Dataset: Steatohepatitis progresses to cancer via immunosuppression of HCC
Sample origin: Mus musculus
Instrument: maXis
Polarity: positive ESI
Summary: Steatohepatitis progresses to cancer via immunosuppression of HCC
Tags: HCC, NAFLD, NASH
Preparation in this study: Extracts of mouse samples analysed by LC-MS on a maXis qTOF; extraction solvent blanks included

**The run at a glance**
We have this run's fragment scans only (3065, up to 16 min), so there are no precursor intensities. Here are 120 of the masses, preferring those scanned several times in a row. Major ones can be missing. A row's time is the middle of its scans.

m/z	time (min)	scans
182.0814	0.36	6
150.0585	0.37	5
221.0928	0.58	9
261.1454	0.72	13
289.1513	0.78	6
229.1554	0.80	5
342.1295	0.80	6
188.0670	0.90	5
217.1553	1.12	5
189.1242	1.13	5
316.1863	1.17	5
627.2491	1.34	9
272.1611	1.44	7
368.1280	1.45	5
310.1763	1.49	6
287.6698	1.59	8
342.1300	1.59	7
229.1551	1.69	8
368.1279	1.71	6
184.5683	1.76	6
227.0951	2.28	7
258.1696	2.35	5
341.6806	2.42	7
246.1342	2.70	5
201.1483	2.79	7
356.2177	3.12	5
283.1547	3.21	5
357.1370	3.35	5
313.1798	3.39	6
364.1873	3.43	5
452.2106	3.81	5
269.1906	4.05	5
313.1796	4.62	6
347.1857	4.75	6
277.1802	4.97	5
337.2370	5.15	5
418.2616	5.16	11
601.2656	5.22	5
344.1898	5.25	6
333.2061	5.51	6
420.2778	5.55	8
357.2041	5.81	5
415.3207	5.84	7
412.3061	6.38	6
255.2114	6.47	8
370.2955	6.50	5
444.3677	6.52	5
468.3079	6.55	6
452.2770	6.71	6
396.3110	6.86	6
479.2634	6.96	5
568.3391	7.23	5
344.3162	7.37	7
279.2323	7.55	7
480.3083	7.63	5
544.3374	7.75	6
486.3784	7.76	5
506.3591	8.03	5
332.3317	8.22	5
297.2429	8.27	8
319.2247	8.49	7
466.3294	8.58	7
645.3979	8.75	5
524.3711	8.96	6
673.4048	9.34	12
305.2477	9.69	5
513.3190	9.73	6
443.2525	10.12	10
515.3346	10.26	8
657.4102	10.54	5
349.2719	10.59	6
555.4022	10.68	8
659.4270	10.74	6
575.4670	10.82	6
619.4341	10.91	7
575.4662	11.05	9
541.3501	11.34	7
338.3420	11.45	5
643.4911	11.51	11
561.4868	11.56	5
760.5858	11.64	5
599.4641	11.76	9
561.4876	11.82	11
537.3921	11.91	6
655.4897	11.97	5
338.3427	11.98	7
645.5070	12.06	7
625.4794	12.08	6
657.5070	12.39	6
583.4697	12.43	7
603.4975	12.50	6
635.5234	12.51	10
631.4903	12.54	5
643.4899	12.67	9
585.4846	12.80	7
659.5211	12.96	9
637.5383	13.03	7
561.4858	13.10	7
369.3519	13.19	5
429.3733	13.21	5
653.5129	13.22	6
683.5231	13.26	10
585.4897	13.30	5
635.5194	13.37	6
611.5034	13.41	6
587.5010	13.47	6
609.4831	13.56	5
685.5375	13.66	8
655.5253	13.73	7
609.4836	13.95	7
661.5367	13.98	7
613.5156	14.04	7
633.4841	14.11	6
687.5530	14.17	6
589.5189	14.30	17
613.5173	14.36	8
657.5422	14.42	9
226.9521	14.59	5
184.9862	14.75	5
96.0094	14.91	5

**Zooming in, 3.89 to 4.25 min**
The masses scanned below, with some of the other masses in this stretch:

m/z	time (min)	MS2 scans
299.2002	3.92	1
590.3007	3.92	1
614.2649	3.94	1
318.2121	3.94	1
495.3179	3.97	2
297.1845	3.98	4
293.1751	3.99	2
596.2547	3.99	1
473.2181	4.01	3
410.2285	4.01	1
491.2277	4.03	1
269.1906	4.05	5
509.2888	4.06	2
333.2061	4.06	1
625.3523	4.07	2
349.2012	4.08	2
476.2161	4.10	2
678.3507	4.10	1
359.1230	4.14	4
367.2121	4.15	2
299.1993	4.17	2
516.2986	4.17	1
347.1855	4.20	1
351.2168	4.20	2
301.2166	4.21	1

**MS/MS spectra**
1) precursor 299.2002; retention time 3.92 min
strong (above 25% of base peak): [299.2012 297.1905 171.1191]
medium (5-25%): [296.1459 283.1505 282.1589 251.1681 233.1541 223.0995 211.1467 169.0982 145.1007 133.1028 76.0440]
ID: Best ion formula, uncertain: C20H27O2+.

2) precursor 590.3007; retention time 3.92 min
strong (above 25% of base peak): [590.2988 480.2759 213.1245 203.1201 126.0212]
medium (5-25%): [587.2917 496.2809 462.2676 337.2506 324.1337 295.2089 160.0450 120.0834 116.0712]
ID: Ion C29H44N5O6S+, likely [M+H]+ of C29H43N5O6S; structure open. Estimated probability 0.92. Likely class: Polypeptides.
Fragment ions: 590.2988 C29H44N5O6S+ precursor; 496.2809 C28H38N3O5+ (loss of CH6N2OS); 480.2759 C26H42NO5S+; 295.2089 C18H31OS+; 213.1245 C10H17N2O3+; 120.0834 C5H14NS+; 116.0712 C5H10NO2+
Candidates for C29H43N5O6S [M+H]+, with the chance of each: CSCCC(NC(=O)C(N)C(C)C)C(=O)NC(Cc1ccccc1)C(=O)N1CCCC1C(=O)N1CCCC1C(=O)O (in silico) 10%; other 90%

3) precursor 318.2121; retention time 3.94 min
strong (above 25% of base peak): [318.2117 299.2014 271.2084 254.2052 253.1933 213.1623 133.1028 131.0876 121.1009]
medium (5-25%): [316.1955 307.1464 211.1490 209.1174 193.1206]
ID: No annotation.

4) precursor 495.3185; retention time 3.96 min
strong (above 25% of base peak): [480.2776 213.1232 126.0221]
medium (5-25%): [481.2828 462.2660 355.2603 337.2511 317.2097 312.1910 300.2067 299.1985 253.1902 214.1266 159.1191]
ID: Best ion formula, uncertain: C25H43N4O6+. Estimated probability 0.62.
Fragment ions: 355.2603 C19H35N2O4+; 312.1910 C15H26N3O4+; 300.2067 C18H26N3O+; 299.1985 C18H25N3O+•; 253.1902 C14H25N2O2+; 213.1232 C10H17N2O3+

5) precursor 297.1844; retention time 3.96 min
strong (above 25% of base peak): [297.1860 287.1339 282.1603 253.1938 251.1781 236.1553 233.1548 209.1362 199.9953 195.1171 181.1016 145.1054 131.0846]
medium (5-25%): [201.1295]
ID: Best ion formula, uncertain: C20H25O2+. Much of the strong signal is not assigned to this ion.

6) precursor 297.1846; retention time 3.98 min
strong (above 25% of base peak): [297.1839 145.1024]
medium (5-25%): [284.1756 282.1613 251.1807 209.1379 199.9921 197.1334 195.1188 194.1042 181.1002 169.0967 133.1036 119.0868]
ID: Best ion formula, uncertain: C20H25O2+.

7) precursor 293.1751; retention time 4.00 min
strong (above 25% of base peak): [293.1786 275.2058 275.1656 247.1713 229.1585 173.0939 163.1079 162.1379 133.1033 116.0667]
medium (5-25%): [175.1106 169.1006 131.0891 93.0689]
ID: Neutral losses: H2O to 275.1656, CH2O2 + H2O to 229.1585.

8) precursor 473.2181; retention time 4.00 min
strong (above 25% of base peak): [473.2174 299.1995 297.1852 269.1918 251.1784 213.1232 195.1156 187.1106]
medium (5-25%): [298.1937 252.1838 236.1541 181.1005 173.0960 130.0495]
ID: Best ion formula, uncertain: C26H33O8+. Estimated probability 0.60.
Fragment ions: 473.2174 C26H33O8+ precursor; 299.1995 C20H27O2+; 298.1937 C20H26O2+•; 297.1852 C20H25O2+; 251.1784 C19H23+; 181.1005 C14H13+; 173.0960 C12H13O+

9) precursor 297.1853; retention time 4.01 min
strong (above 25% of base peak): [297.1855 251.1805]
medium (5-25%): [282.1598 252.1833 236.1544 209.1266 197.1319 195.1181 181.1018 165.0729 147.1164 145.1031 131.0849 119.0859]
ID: Neutral losses: CH2O2 to 251.1805. Small ions: 147.1164 C11H15+, 131.0849 C10H11+, 119.0859 C9H11+.

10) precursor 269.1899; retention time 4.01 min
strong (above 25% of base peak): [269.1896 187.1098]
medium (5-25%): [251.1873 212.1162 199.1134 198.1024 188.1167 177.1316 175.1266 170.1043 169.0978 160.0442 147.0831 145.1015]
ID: Best ion formula, uncertain: C19H25O+. A better scan would help confirm this. Much of the strong signal is not assigned to this ion.

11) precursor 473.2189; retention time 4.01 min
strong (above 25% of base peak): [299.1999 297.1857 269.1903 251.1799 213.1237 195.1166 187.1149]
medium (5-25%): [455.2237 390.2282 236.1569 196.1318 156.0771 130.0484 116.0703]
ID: Best ion formula, uncertain: C26H33O8+. This ion alone may not settle the call.

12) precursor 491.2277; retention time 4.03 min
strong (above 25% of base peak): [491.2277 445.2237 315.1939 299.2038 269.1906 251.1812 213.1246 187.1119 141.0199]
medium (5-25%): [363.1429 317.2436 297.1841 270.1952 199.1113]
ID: Composition C26H35O9+; not identified further. Estimated probability 0.94.
Fragment ions: 491.2277 C26H35O9+ precursor; 445.2237 C25H33O7+ (loss of CH2O2); 363.1429 C19H23O7+; 315.1939 C20H27O3+; 297.1841 C20H25O2+; 269.1906 C19H25O+; 199.1113 C14H15O+; 187.1119 C13H15O+

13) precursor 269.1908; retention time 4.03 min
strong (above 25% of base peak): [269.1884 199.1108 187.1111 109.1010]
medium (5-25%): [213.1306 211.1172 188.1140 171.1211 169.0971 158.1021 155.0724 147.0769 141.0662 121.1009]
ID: Best ion formula, uncertain: C19H25O+. Estimated probability 0.84.
Fragment ions: 269.1884 C19H25O+ precursor; 199.1108 C14H15O+ (loss of C5H10); 187.1111 C13H15O+ (loss of C6H10); 121.1009 C9H13+; 109.1010 C8H13+
Candidates, with the chance of each: 19-Nor-4-hydroxyabieta-8,11,13-trien-7-one, CC(C)c1ccc2c(c1)C(=O)CC1C(C)(O)CCCC21C as [M+H-H2O]+ 18%; C=C1CCCC2(C)c3ccc(C(C)C)cc3C(=O)CC12 as [M+H]+ 17%; other 65%

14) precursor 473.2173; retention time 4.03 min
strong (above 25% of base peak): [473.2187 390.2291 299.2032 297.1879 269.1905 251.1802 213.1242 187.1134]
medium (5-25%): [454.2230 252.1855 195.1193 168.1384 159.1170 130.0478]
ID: Composition C26H33O8+; not identified further. This ion alone may not settle the call.

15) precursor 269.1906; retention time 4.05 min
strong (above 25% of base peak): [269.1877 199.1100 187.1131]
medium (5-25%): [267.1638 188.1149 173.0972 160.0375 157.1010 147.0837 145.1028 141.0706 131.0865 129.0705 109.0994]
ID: Best ion formula, uncertain: C19H25O+.

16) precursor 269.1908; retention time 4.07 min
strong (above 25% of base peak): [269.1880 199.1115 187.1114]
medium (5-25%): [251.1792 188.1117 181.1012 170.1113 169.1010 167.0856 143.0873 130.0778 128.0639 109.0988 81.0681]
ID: Candidate ion formulas, none certain: C19H25O+ 0.88. Under C19H25O+: fragments: 251.1792 C19H23+, 199.1115 C14H15O+, 187.1114 C13H15O+, 181.1012 C14H13+, 169.1010 C13H13+, 167.0856 C13H11+.

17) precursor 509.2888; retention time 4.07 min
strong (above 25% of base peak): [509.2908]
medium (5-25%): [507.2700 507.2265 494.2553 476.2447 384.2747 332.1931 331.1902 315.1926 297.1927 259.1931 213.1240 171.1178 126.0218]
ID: Ion C23H45N2O8S+, likely [M+H]+ of C23H44N2O8S; structure open. A better scan would help confirm this. Estimated probability 0.87.
Fragment ions: 509.2908 C23H45N2O8S+ precursor; 476.2447 C23H40O8S+•; 384.2747 C21H38NO5+; 331.1902 C20H27O4+; 315.1926 C15H27N2O5+; 297.1927 C16H27NO4+•; 259.1931 C17H25NO+•; 213.1240 C10H17N2O3+; 171.1178 C13H15+; 126.0218 C2H8NO3S+
Candidates for C23H44N2O8S [M+H]+, with the chance of each: C[N+](C)(C)CC(CC(=O)[O-])OC(=O)CCCCCCCCCCCCC(=O)NCCS(=O)(=O)O (in silico) 18%; other 82%

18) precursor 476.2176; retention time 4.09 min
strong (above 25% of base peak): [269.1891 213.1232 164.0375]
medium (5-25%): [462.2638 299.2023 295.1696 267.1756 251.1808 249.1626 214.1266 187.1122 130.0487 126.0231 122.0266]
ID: No annotation.

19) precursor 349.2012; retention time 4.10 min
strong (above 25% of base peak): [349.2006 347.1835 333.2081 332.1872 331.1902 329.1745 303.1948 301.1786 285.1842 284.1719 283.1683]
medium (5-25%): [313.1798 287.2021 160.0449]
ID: Composition C20H29O5+; not identified further.

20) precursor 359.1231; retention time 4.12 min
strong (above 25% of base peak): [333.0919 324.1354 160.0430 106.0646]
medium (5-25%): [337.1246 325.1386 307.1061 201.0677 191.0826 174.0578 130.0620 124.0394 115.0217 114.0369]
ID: Small ions: 106.0646 C7H8N+.

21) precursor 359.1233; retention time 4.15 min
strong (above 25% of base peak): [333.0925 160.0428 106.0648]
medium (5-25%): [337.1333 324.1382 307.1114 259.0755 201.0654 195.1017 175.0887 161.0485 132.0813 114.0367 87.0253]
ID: Small ions: 132.0813 C9H10N+, 106.0648 C7H8N+.

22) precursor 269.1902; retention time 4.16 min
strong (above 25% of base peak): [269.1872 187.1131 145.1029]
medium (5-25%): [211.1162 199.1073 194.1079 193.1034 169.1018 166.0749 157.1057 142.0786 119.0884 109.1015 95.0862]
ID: Best ion formula, uncertain: C19H25O+. A better scan would help confirm this.

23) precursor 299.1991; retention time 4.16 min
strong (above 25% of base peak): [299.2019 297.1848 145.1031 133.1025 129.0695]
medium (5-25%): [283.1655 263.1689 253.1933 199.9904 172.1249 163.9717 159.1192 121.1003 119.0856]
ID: Composition C20H27O2+; not identified further. A better scan would help confirm this.

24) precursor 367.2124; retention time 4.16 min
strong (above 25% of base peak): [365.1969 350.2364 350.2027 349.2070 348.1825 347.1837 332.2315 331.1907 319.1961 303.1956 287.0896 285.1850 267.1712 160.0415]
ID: Ion C20H31O6+, likely [M+H]+ of C20H30O6; structure open. Much of the strong signal is not assigned to this ion.

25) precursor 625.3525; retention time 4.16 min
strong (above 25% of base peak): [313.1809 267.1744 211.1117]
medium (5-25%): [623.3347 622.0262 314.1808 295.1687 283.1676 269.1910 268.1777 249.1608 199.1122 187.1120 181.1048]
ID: Best ion formula, uncertain: C40H49O6+. Estimated probability 0.68.
Fragment ions: 313.1809 C20H25O3+; 295.1687 C20H23O2+; 269.1910 C19H25O+; 267.1744 C19H23O+; 211.1117 C15H15O+; 199.1122 C14H15O+; 187.1120 C13H15O+

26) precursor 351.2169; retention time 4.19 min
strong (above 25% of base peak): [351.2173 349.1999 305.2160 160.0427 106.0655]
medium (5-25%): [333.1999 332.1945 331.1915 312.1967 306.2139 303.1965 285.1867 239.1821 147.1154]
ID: Composition C20H31O5+; not identified further.

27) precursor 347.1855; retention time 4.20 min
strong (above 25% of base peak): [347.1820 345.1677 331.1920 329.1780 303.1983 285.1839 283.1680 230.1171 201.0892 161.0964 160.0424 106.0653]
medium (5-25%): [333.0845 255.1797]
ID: Small ions: 106.0653 C7H8N+.

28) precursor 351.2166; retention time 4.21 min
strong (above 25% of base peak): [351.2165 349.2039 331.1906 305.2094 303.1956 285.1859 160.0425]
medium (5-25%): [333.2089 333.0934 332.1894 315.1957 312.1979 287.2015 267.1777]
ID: Composition C20H31O5+; not identified further.

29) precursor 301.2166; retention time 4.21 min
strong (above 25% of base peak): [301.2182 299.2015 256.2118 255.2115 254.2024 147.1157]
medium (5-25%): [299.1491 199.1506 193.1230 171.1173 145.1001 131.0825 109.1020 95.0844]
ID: Composition C20H29O2+; not identified further.

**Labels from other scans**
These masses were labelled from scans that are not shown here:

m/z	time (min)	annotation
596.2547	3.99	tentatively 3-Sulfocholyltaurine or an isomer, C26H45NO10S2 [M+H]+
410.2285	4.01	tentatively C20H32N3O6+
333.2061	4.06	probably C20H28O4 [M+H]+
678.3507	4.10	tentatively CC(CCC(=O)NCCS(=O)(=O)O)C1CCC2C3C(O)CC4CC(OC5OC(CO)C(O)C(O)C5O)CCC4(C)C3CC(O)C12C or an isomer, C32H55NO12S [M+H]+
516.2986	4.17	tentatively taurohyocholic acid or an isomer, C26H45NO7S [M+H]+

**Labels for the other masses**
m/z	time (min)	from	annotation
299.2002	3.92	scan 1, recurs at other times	tentatively C20H27O2+ (perhaps background, or a peak's tail)
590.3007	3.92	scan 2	probably C29H43N5O6S [M+H]+
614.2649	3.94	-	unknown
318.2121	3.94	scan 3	unknown
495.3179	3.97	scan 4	tentatively C25H43N4O6+
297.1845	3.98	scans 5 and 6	tentatively C20H25O2+ (the spectrum may be mixed)
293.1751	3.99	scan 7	unknown
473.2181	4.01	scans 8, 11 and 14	tentatively C26H33O8+
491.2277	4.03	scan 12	C26H35O9+
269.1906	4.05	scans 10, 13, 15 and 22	tentatively C19H25O+ (the spectrum may be mixed)
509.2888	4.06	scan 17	probably C23H44N2O8S [M+H]+
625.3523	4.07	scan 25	tentatively C40H49O6+
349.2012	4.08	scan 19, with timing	probably [M+H-H2O]+ of the molecule that gives 367.2121 (C20H30O6)
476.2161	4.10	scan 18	unknown
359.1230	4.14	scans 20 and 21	unknown
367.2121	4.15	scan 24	probably C20H30O6 [M+H]+ (the spectrum may be mixed)
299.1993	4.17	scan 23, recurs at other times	probably C20H27O2+ (perhaps background, or a peak's tail)
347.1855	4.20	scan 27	unknown
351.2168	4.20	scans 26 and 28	probably C20H31O5+
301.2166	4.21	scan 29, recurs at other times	probably C20H29O2+ (perhaps background, or a peak's tail)

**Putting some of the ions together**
- At 4.15 min, 2 masses probably come from one molecule, C20H30O6: 367.2121 [M+H]+ and 349.2012 [M+H-H2O]+.